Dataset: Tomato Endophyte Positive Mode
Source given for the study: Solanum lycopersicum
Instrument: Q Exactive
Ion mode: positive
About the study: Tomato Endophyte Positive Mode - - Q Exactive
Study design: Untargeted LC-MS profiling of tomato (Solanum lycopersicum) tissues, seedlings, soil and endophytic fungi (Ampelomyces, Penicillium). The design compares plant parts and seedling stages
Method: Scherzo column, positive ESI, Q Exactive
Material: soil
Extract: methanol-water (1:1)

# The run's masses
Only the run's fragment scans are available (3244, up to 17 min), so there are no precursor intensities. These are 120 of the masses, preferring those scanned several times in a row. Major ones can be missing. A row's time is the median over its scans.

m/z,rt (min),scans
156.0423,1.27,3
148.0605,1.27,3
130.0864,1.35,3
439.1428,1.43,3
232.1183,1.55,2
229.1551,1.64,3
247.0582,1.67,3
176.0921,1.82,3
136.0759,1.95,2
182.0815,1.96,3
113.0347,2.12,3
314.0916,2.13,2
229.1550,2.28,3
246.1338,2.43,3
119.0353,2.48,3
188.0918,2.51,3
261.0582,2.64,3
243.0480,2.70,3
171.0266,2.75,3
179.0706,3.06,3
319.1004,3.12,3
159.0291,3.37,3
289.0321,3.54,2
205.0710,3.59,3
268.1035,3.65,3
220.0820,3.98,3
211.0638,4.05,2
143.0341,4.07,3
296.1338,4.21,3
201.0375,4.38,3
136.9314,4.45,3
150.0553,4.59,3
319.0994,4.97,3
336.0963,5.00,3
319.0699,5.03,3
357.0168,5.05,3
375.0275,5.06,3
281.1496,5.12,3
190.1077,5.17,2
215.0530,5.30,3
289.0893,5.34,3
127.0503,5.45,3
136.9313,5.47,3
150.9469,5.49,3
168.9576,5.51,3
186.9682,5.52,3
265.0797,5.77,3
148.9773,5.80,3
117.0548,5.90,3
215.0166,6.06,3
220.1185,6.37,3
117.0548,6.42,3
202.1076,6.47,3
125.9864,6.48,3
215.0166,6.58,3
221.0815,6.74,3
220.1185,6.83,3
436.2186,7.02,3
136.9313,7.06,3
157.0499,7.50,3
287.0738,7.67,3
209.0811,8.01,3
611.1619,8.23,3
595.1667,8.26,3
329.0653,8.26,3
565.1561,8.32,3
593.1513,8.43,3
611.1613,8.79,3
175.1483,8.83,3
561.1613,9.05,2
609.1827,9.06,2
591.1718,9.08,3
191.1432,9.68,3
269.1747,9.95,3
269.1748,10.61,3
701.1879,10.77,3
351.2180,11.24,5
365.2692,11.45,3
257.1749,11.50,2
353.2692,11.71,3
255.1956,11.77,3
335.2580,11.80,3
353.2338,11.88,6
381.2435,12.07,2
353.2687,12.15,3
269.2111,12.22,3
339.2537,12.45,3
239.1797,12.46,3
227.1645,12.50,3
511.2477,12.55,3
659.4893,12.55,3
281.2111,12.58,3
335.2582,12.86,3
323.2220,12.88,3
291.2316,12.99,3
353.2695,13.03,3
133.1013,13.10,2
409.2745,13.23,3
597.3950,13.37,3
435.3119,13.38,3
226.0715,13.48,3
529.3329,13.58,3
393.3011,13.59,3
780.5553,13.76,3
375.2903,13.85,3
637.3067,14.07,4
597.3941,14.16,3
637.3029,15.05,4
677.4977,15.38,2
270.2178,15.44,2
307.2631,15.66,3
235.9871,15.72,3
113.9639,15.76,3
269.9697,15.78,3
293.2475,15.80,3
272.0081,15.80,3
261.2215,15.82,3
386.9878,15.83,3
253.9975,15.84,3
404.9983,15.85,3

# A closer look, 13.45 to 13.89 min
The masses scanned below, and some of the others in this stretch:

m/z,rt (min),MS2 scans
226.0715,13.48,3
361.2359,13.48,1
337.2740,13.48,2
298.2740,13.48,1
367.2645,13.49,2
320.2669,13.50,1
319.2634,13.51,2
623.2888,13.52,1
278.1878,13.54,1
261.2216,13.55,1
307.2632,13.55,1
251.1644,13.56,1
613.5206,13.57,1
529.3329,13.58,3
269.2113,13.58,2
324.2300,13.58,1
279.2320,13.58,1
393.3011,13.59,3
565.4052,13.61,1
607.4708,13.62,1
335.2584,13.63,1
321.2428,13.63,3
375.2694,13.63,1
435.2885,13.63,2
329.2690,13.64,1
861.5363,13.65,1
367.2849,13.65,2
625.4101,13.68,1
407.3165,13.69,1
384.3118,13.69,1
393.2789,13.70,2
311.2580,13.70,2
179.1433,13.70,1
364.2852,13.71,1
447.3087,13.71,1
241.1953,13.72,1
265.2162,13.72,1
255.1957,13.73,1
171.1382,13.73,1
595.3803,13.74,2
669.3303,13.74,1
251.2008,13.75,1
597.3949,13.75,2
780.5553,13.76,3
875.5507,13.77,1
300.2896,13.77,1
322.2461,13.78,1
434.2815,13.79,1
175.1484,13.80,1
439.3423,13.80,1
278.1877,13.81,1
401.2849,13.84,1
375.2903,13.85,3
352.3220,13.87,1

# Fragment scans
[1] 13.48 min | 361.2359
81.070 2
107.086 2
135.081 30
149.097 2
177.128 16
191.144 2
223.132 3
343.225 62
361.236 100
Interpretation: C20H34NaO4+; most likely C20H34O4 as [M+Na]+. No structure assigned.
Assigned peaks: 135.081 C9H11O+; 177.128 C12H17O+ loss of C8H17NaO3; 223.132 C11H20NaO3+ loss of C9H14O; 343.225 C20H32NaO3+ loss of H2O; 361.236 precursor

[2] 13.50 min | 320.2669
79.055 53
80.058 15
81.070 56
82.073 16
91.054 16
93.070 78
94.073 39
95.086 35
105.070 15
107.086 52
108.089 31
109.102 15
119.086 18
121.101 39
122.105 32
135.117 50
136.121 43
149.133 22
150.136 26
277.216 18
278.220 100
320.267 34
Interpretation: Composition C21H35O2+; not identified further. The selected precursor is its M+1 isotope peak.

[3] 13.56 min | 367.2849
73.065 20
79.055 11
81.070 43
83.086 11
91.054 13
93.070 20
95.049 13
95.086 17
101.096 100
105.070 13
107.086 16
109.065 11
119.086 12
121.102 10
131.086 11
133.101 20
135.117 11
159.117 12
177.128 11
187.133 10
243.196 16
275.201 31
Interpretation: Composition C22H39O4+; not identified further. A better scan would help confirm this.
Assigned peaks: 73.065 C4H9O+; 79.055 C6H7+; 81.070 C6H9+; 83.086 C6H11+; 91.054 C7H7+; 93.070 C7H9+; 95.049 C6H7O+; 95.086 C7H11+; 101.096 C6H13O+; 105.070 C8H9+; 107.086 C8H11+; 109.065 C7H9O+; 119.086 C9H11+; 121.102 C9H13+; 131.086 C10H11+; 133.101 C10H13+; 135.117 C10H15+; 159.117 C12H15+; 177.128 C12H17O+ loss of C10H22O3; 187.133 C10H19O3+ loss of C12H20O; 243.196 C14H27O3+ loss of C8H12O

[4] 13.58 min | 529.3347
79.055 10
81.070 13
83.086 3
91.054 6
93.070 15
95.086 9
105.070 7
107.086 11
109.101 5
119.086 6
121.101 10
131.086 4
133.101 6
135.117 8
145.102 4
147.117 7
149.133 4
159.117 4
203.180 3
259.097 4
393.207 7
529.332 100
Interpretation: Candidate ion formulas, none certain: C32H49O4S+, score 0.72; C26H50NaO9+, score 0.24. Assuming C32H49O4S+: peaks explained: 259.097 C15H15O4+, 203.180 C15H23+, 159.117 C12H15+, 149.133 C11H17+, 147.117 C11H15+, 145.102 C11H13+, 135.117 C10H15+, 133.101 C10H13+, 131.086 C10H11+, 121.101 C9H13+, 119.086 C9H11+, 109.101 C8H13+, 107.086 C8H11+, 105.070 C8H9+, 95.086 C7H11+, 93.070 C7H9+, 91.054 C7H7+, 83.086 C6H11+, 81.070 C6H9+, 79.055 C6H7+.

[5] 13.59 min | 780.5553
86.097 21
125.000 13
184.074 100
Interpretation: [M+H]+ of PC 36:5, C44H78NO8P (rule-based lipid annotation). Sum composition; the individual chains are not resolved.
Assigned peaks: 86.097 C5H12N+; 125.000 C2H6O4P+; 184.074 C5H15NO4P+

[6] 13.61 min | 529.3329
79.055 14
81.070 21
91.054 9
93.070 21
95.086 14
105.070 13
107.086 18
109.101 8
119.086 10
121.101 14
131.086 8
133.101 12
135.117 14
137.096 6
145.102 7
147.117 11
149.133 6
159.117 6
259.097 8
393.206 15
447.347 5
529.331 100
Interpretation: Candidate ion formulas, none certain: C35H45O4+, score 0.56. Assuming C35H45O4+: assigned product ions: 393.206 C25H29O4+, 259.097 C15H15O4+, 159.117 C12H15+, 149.133 C11H17+, 147.117 C11H15+, 145.102 C11H13+, 137.096 C9H13O+, 135.117 C10H15+, 133.101 C10H13+, 131.086 C10H11+, 121.101 C9H13+, 119.086 C9H11+, 109.101 C8H13+, 107.086 C8H11+, 105.070 C8H9+, 95.086 C7H11+, 93.070 C7H9+, 91.054 C7H7+, 81.070 C6H9+, 79.055 C6H7+.

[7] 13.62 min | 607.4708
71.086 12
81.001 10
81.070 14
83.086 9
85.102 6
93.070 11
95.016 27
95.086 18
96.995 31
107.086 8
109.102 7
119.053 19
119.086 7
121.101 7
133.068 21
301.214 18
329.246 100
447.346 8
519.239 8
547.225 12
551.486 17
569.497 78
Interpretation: By mass alone: 121.101 C9H13+, 119.086 C9H11+, 109.102 C8H13+, 107.086 C8H11+, 95.086 C7H11+, 93.070 C7H9+, 85.102 C6H13+, 83.086 C6H11+, 81.070 C6H9+, 71.086 C5H11+.

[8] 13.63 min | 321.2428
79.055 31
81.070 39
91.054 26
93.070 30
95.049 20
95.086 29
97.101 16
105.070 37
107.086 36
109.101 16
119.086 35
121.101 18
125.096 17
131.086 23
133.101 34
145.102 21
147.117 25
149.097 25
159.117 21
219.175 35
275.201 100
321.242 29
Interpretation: A weak lead: FA 18:4;O ethyl ester, C20H32O3, [M+H]+.
Assigned peaks: 79.055 C6H7+; 81.070 C6H9+; 91.054 C7H7+; 93.070 C7H9+; 95.049 C6H7O+; 95.086 C7H11+; 97.101 C7H13+; 105.070 C8H9+; 107.086 C8H11+; 109.101 C8H13+; 119.086 C9H11+; 121.101 C9H13+; 125.096 C8H13O+ loss of C12H20O2; 131.086 C10H11+ loss of C10H22O3; 133.101 C10H13+ loss of C10H20O3; 145.102 C11H13+ loss of C9H20O3; 147.117 C11H15+ loss of C9H18O3; 149.097 C10H13O+ loss of C10H20O2; 159.117 C12H15+ loss of C8H18O3; 219.175 C15H23O+ loss of C5H10O2; 275.201 C18H27O2+ loss of C2H6O; 321.242 precursor

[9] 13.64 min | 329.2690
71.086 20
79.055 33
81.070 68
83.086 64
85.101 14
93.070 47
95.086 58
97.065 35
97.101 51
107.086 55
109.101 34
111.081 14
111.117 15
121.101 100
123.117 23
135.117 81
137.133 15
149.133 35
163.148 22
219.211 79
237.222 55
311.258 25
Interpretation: C19H37O4+; most likely C19H36O4 as [M+H]+. No structure assigned.
Assigned peaks: 71.086 C5H11+; 79.055 C6H7+; 81.070 C6H9+; 83.086 C6H11+; 85.101 C6H13+; 93.070 C7H9+; 95.086 C7H11+; 97.065 C6H9O+; 97.101 C7H13+; 107.086 C8H11+; 109.101 C8H13+; 111.081 C7H11O+; 111.117 C8H15+; 121.101 C9H13+; 123.117 C9H15+; 135.117 C10H15+; 137.133 C10H17+ loss of C9H20O4; 149.133 C11H17+; 163.148 C12H19+; 219.211 C16H27+; 237.222 C16H29O+ loss of C3H8O3; 311.258 C19H35O3+ loss of H2O

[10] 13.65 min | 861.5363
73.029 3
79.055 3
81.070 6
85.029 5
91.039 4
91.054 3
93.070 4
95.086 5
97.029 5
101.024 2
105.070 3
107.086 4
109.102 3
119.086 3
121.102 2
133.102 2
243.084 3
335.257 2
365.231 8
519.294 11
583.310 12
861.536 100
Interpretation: C46H78NaO13+; most likely C46H78O13 as [M+Na]+. No structure assigned.
Assigned peaks: 73.029 C3H5O2+; 79.055 C6H7+; 81.070 C6H9+; 85.029 C4H5O2+; 91.039 C3H7O3+; 91.054 C7H7+; 93.070 C7H9+; 95.086 C7H11+; 97.029 C5H5O2+; 101.024 C4H5O3+; 105.070 C8H9+; 107.086 C8H11+; 109.102 C8H13+; 119.086 C9H11+; 121.102 C9H13+; 133.102 C10H13+; 243.084 C9H16NaO6+; 335.257 C19H36NaO3+; 365.231 C19H34NaO5+; 519.294 C27H44NaO8+; 861.536 precursor

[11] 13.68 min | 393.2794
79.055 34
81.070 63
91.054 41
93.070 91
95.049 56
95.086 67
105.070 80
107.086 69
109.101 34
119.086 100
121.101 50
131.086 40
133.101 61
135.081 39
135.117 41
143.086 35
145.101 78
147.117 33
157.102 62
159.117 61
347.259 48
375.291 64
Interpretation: C27H37O2+; most likely C27H36O2 as [M+H]+. No structure assigned. Class: Prenol lipids.
Assigned peaks: 79.055 C6H7+; 81.070 C6H9+; 91.054 C7H7+; 93.070 C7H9+; 95.049 C6H7O+; 95.086 C7H11+; 105.070 C8H9+; 107.086 C8H11+; 109.101 C8H13+; 119.086 C9H11+; 121.101 C9H13+; 131.086 C10H11+; 133.101 C10H13+; 135.081 C9H11O+; 135.117 C10H15+; 143.086 C11H11+; 145.101 C11H13+; 147.117 C11H15+; 157.102 C12H13+; 159.117 C12H15+
Chance of each structure for C27H36O2 [M+H]+: 3-hydroxy-10'-apo-alpha-carotenal, CC(C=CC=O)=CC=CC=C(C)C=CC=C(C)C=CC1C(C)=CC(O)CC1(C)C 0.37; other 0.63

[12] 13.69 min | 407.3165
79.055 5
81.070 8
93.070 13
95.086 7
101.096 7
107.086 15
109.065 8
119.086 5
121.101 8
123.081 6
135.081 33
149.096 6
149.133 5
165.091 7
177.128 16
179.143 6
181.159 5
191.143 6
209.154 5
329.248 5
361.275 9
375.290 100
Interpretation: Composition C25H43O4+; not identified further.
Assigned peaks: 79.055 C6H7+; 81.070 C6H9+; 93.070 C7H9+; 95.086 C7H11+; 101.096 C6H13O+; 107.086 C8H11+; 109.065 C7H9O+; 119.086 C9H11+; 121.101 C9H13+; 123.081 C8H11O+; 135.081 C9H11O+; 149.096 C10H13O+; 149.133 C11H17+; 165.091 C10H13O2+; 177.128 C12H17O+; 179.143 C12H19O+; 181.159 C12H21O+; 191.143 C13H19O+; 209.154 C13H21O2+ loss of C12H22O2; 329.248 C22H33O2+; 361.275 C23H37O3+ loss of C2H6O; 375.290 C24H39O3+ loss of CH4O

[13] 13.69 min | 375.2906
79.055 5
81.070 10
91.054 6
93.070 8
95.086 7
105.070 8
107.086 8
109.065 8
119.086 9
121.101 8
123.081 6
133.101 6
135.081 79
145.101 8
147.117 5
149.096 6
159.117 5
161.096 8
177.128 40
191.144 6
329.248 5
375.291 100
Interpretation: Composition C24H39O3+; not identified further. Class: Fatty Acyls.
Assigned peaks: 79.055 C6H7+; 81.070 C6H9+; 91.054 C7H7+; 93.070 C7H9+; 95.086 C7H11+; 105.070 C8H9+; 107.086 C8H11+; 109.065 C7H9O+; 119.086 C9H11+; 121.101 C9H13+; 123.081 C8H11O+; 133.101 C10H13+; 135.081 C9H11O+; 145.101 C11H13+; 147.117 C11H15+; 149.096 C10H13O+; 159.117 C12H15+; 161.096 C11H13O+; 177.128 C12H17O+ loss of C12H22O2; 191.144 C13H19O+ loss of C11H20O2; 329.248 C22H33O2+ loss of C2H6O; 375.291 precursor

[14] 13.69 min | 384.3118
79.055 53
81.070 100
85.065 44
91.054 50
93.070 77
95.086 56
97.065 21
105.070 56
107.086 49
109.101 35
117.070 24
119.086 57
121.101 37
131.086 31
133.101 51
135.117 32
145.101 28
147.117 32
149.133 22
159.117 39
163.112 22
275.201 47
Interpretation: Composition C22H42NO4+; not identified further. This ion alone may not settle the call.
Assigned peaks: 79.055 C6H7+; 81.070 C6H9+; 85.065 C5H9O+; 91.054 C7H7+; 93.070 C7H9+; 95.086 C7H11+; 97.065 C6H9O+; 105.070 C8H9+; 107.086 C8H11+; 109.101 C8H13+; 117.070 C9H9+; 119.086 C9H11+; 121.101 C9H13+; 131.086 C10H11+; 133.101 C10H13+; 135.117 C10H15+; 145.101 C11H13+; 147.117 C11H15+; 149.133 C11H17+; 159.117 C12H15+; 163.112 C11H15O+

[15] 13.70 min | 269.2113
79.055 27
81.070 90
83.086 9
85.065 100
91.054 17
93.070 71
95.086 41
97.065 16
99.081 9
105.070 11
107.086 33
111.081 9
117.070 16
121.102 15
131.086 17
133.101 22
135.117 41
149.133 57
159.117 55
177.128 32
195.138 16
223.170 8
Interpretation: Ion formula probably C16H29O3+.
Assigned peaks: 79.055 C6H7+ loss of C10H22O3; 81.070 C6H9+ loss of C10H20O3; 83.086 C6H11+ loss of C10H18O3; 85.065 C5H9O+ loss of C11H20O2; 91.054 C7H7+; 93.070 C7H9+ loss of C9H20O3; 95.086 C7H11+ loss of C9H18O3; 97.065 C6H9O+ loss of C10H20O2; 99.081 C6H11O+ loss of C10H18O2; 105.070 C8H9+; 107.086 C8H11+ loss of C8H18O3; 111.081 C7H11O+ loss of C9H18O2; 117.070 C9H9+; 121.102 C9H13+ loss of C7H16O3; 131.086 C10H11+; 133.101 C10H13+; 135.117 C10H15+ loss of C6H14O3; 149.133 C11H17+ loss of C5H12O3; 195.138 C12H19O2+ loss of C4H10O; 223.170 C14H23O2+ loss of C2H6O

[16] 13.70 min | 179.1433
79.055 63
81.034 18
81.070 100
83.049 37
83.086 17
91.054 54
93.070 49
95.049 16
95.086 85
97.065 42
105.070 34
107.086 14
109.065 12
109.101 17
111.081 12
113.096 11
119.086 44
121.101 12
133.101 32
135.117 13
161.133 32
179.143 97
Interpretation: Composition C12H19O+; not identified further.
Assigned peaks: 79.055 C6H7+ loss of C6H12O; 81.034 C5H5O+ loss of C7H14; 81.070 C6H9+ loss of C6H10O; 83.049 C5H7O+ loss of C7H12; 83.086 C6H11+ loss of C6H8O; 91.054 C7H7+ loss of C5H12O; 93.070 C7H9+ loss of C5H10O; 95.049 C6H7O+ loss of C6H12; 95.086 C7H11+ loss of C5H8O; 97.065 C6H9O+ loss of C6H10; 105.070 C8H9+ loss of C4H10O; 107.086 C8H11+ loss of C4H8O; 109.065 C7H9O+ loss of C5H10; 109.101 C8H13+ loss of C4H6O; 111.081 C7H11O+ loss of C5H8; 113.096 C7H13O+ loss of C5H6; 119.086 C9H11+ loss of C3H8O; 121.101 C9H13+ loss of C3H6O; 133.101 C10H13+ loss of C2H6O; 135.117 C10H15+ loss of C2H4O; 161.133 C12H17+ loss of H2O; 179.143 precursor

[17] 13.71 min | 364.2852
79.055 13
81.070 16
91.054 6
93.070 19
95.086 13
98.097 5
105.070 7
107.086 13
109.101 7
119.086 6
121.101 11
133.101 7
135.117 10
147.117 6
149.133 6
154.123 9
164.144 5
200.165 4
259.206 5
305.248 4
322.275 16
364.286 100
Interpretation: Composition C22H38NO3+; not identified further.
Assigned peaks: 79.055 C6H7+; 81.070 C6H9+; 91.054 C7H7+; 93.070 C7H9+; 95.086 C7H11+; 98.097 C6H12N+; 105.070 C8H9+; 107.086 C8H11+; 109.101 C8H13+; 119.086 C9H11+; 121.101 C9H13+; 133.101 C10H13+; 135.117 C10H15+; 147.117 C11H15+; 149.133 C11H17+; 154.123 C9H16NO+; 164.144 C11H18N+; 200.165 C11H22NO2+ loss of C11H16O; 259.206 C18H27O+ loss of C4H11NO2; 305.248 C20H33O2+ loss of C2H5NO; 322.275 C20H36NO2+ loss of C2H2O; 364.286 precursor

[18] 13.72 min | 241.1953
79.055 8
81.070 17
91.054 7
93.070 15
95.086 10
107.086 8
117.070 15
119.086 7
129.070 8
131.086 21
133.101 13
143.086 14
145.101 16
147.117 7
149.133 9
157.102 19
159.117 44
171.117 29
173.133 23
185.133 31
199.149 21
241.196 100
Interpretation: Composition C18H25+; not identified further.
Assigned peaks: 79.055 C6H7+ loss of C12H18; 81.070 C6H9+ loss of C12H16; 91.054 C7H7+ loss of C11H18; 93.070 C7H9+ loss of C11H16; 95.086 C7H11+ loss of C11H14; 107.086 C8H11+ loss of C10H14; 117.070 C9H9+ loss of C9H16; 119.086 C9H11+ loss of C9H14; 129.070 C10H9+ loss of C8H16; 131.086 C10H11+ loss of C8H14; 133.101 C10H13+ loss of C8H12; 143.086 C11H11+ loss of C7H14; 145.101 C11H13+ loss of C7H12; 147.117 C11H15+ loss of C7H10; 149.133 C11H17+ loss of C7H8; 157.102 C12H13+ loss of C6H12; 159.117 C12H15+ loss of C6H10; 171.117 C13H15+ loss of C5H10; 173.133 C13H17+ loss of C5H8; 185.133 C14H17+ loss of C4H8; 199.149 C15H19+ loss of C3H6; 241.196 precursor

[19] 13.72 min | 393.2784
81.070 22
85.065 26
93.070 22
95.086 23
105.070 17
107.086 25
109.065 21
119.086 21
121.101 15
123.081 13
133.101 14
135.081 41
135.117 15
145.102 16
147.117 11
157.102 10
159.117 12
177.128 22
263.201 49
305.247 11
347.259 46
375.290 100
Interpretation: Ion formula probably C27H37O2+.
Assigned peaks: 81.070 C6H9+; 85.065 C5H9O+; 93.070 C7H9+; 95.086 C7H11+; 105.070 C8H9+; 107.086 C8H11+; 109.065 C7H9O+; 119.086 C9H11+; 121.101 C9H13+; 123.081 C8H11O+; 133.101 C10H13+; 135.081 C9H11O+; 135.117 C10H15+; 145.102 C11H13+; 147.117 C11H15+; 157.102 C12H13+; 159.117 C12H15+; 177.128 C12H17O+; 263.201 C17H27O2+ loss of C10H10; 305.247 C20H33O2+ loss of C7H4
Chance of each structure for C27H36O2 [M+H]+: 3-hydroxy-10'-apo-alpha-carotenal, CC(C=CC=O)=CC=CC=C(C)C=CC=C(C)C=CC1C(C)=CC(O)CC1(C)C 0.44; CC(C=CC=O)=CC=CC=C(C)C=CC=C(C)C1C=C2C(C)(C)CCCC2(C)O1 0.09; other 0.47

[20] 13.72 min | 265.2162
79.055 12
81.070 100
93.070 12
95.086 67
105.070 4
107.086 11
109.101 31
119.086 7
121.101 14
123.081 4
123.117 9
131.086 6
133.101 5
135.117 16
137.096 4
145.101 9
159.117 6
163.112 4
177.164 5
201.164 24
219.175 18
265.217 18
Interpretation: Composition C17H29O2+; not identified further. Class: Fatty Acyls.
Assigned peaks: 79.055 C6H7+ loss of C11H22O2; 81.070 C6H9+ loss of C11H20O2; 93.070 C7H9+ loss of C10H20O2; 95.086 C7H11+ loss of C10H18O2; 105.070 C8H9+ loss of C9H20O2; 107.086 C8H11+ loss of C9H18O2; 109.101 C8H13+ loss of C9H16O2; 119.086 C9H11+ loss of C8H18O2; 121.101 C9H13+ loss of C8H16O2; 123.117 C9H15+ loss of C8H14O2; 131.086 C10H11+; 133.101 C10H13+ loss of C7H16O2; 135.117 C10H15+ loss of C7H14O2; 137.096 C9H13O+ loss of C8H16O; 145.101 C11H13+; 177.164 C13H21+ loss of C4H8O2; 201.164 C15H21+; 219.175 C15H23O+ loss of C2H6O; 265.217 precursor

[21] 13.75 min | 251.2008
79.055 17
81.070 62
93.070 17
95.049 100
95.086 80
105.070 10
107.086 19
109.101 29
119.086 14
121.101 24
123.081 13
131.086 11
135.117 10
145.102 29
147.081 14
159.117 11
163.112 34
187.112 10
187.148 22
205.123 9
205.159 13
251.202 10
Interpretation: C16H27O2+; most likely C16H26O2 as [M+H]+. No structure assigned.
Assigned peaks: 79.055 C6H7+ loss of C10H20O2; 81.070 C6H9+ loss of C10H18O2; 93.070 C7H9+ loss of C9H18O2; 95.049 C6H7O+ loss of C10H20O; 95.086 C7H11+ loss of C9H16O2; 105.070 C8H9+ loss of C8H18O2; 107.086 C8H11+ loss of C8H16O2; 109.101 C8H13+ loss of C8H14O2; 119.086 C9H11+ loss of C7H16O2; 121.101 C9H13+ loss of C7H14O2; 123.081 C8H11O+ loss of C8H16O; 131.086 C10H11+; 135.117 C10H15+ loss of C6H12O2; 163.112 C11H15O+ loss of C5H12O; 187.148 C14H19+; 205.159 C14H21O+ loss of C2H6O; 251.202 precursor

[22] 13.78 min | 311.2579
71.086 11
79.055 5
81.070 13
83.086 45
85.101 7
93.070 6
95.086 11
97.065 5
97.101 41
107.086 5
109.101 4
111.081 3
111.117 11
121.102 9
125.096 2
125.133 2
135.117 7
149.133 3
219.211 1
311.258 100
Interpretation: Appears at about the same time as scan 9, and the two masses fit one molecule, C19H36O4, as [M+H]+ there and [M+H-H2O]+ here. The ion is then C19H35O3+.
Assigned peaks: 71.086 C5H11+; 79.055 C6H7+; 81.070 C6H9+; 83.086 C6H11+; 85.101 C6H13+; 93.070 C7H9+; 95.086 C7H11+; 97.065 C6H9O+; 97.101 C7H13+; 107.086 C8H11+; 109.101 C8H13+; 111.081 C7H11O+; 111.117 C8H15+; 121.102 C9H13+ loss of C10H22O3; 125.096 C8H13O+ loss of C11H22O2; 125.133 C9H17+ loss of C10H18O3; 135.117 C10H15+ loss of C9H20O3; 149.133 C11H17+ loss of C8H18O3; 311.258 precursor

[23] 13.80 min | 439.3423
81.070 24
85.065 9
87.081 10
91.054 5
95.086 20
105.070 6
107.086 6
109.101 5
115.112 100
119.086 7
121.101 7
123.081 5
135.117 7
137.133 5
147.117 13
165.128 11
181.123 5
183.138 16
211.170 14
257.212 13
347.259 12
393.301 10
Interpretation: Ion formula probably C26H47O5+.
Assigned peaks: 81.070 C6H9+; 85.065 C5H9O+; 87.081 C5H11O+; 91.054 C7H7+; 95.086 C7H11+; 105.070 C8H9+; 107.086 C8H11+; 109.101 C8H13+; 115.112 C7H15O+; 119.086 C9H11+; 121.101 C9H13+; 123.081 C8H11O+; 135.117 C10H15+; 137.133 C10H17+; 147.117 C11H15+; 165.128 C11H17O+; 181.123 C11H17O2+; 183.138 C11H19O2+; 211.170 C13H23O2+; 257.212 C15H29O3+ loss of C11H18O2; 393.301 C24H41O4+ loss of C2H6O

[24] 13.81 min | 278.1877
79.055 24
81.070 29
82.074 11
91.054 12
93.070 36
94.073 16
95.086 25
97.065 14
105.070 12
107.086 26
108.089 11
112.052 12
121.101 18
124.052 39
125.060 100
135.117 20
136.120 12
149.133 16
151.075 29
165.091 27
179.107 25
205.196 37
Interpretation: By mass alone: 149.133 C11H17+, 135.117 C10H15+, 125.060 C7H9O2+, 121.101 C9H13+, 107.086 C8H11+, 105.070 C8H9+, 97.065 C6H9O+, 95.086 C7H11+, 93.070 C7H9+, 91.054 C7H7+, 81.070 C6H9+, 79.055 C6H7+.

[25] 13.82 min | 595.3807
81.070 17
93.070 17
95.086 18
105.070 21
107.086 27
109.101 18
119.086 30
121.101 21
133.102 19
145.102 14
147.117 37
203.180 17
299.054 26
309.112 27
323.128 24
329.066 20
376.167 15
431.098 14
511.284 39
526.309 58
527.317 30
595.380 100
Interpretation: Candidate ion formulas, none certain: C40H51O4+, score 0.30. Precursor loses C5H8 to 527.317. By mass alone: 147.117 C11H15+, 145.102 C11H13+, 133.102 C10H13+, 121.101 C9H13+, 119.086 C9H11+, 109.101 C8H13+, 107.086 C8H11+, 105.070 C8H9+, 95.086 C7H11+, 93.070 C7H9+, 81.070 C6H9+.

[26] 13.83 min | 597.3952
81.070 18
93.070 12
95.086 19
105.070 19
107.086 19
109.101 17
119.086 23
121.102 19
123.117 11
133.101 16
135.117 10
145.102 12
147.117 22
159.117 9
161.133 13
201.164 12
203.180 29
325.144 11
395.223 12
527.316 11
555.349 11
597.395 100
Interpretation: Ion formula probably C40H53O4+.
Assigned peaks: 81.070 C6H9+; 93.070 C7H9+; 95.086 C7H11+; 105.070 C8H9+; 107.086 C8H11+; 109.101 C8H13+; 119.086 C9H11+; 121.102 C9H13+; 123.117 C9H15+; 133.101 C10H13+; 135.117 C10H15+; 145.102 C11H13+; 147.117 C11H15+; 159.117 C12H15+; 161.133 C12H17+; 201.164 C15H21+; 203.180 C15H23+; 325.144 C20H21O4+; 395.223 C25H31O4+; 527.316 C35H43O4+ loss of C5H10; 555.349 C37H47O4+ loss of C3H6; 597.395 precursor

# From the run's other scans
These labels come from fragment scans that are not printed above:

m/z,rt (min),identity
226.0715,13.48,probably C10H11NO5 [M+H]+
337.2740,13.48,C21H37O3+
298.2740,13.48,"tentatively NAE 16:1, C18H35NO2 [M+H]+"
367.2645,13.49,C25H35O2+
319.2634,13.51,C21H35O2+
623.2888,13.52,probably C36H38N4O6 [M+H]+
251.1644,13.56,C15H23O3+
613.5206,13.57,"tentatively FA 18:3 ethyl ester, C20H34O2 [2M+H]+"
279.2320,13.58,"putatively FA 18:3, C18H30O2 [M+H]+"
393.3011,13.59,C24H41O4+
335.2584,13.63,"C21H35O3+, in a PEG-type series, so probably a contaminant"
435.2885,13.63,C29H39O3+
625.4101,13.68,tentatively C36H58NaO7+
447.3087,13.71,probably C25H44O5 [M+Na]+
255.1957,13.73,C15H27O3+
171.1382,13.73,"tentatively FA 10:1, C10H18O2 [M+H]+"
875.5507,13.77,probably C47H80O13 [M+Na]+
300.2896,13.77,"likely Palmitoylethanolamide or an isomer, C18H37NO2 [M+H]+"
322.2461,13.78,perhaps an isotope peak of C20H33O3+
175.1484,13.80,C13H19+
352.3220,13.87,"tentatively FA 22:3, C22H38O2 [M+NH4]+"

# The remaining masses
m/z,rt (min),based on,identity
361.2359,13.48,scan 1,probably C20H34O4 [M+Na]+
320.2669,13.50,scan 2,perhaps an isotope peak of C21H35O2+
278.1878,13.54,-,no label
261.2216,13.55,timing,probably [M+H-H2O]+ of the molecule that gives 279.2320 (putatively FA 18:3)
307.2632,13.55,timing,probably [M+H]+ of the molecule that gives 613.5206 (tentatively FA 18:3 ethyl ester)
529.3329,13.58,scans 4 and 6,no label
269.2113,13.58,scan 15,tentatively C16H29O3+
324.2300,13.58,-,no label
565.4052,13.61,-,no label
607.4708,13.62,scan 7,no label
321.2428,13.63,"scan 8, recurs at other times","tentatively FA 18:4;O ethyl ester, C20H32O3 [M+H]+ (perhaps background, or a peak's tail)"
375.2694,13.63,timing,probably [M+H-H2O]+ of the molecule that gives 393.2789 (C27H36O2)
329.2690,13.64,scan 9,probably C19H36O4 [M+H]+
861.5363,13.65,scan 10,probably C46H78O13 [M+Na]+
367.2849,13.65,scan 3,probably C22H39O4+
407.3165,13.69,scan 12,C25H43O4+
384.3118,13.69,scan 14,probably C22H42NO4+
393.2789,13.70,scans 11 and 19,probably C27H36O2 [M+H]+
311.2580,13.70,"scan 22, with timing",probably [M+H-H2O]+ of the molecule that gives 329.2690 (C19H36O4)
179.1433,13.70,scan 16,C12H19O+
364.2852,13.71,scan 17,C22H38NO3+
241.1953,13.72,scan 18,C18H25+
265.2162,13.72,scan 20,C17H29O2+
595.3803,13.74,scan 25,no label
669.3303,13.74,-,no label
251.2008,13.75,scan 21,probably C16H26O2 [M+H]+
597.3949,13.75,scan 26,tentatively C40H53O4+
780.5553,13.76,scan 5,"PC 36:5, C44H78NO8P [M+H]+"
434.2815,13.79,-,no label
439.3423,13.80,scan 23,tentatively C26H47O5+
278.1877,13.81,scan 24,no label
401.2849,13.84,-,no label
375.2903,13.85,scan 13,C24H39O3+

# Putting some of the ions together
- At 13.57 min, 2 masses probably come from one molecule, tentatively FA 18:3 ethyl ester (C20H34O2): 613.5206 [2M+H]+ and 307.2632 [M+H]+.
- At 13.58 min, 2 masses probably come from one molecule, putatively FA 18:3 (C18H30O2): 279.2320 [M+H]+ and 261.2216 [M+H-H2O]+.
- At 13.64 min, 2 masses probably come from one molecule, C19H36O4: 329.2690 [M+H]+ and 311.2580 [M+H-H2O]+.
- At 13.70 min, 2 masses probably come from one molecule, C27H36O2: 393.2789 [M+H]+ and 375.2694 [M+H-H2O]+.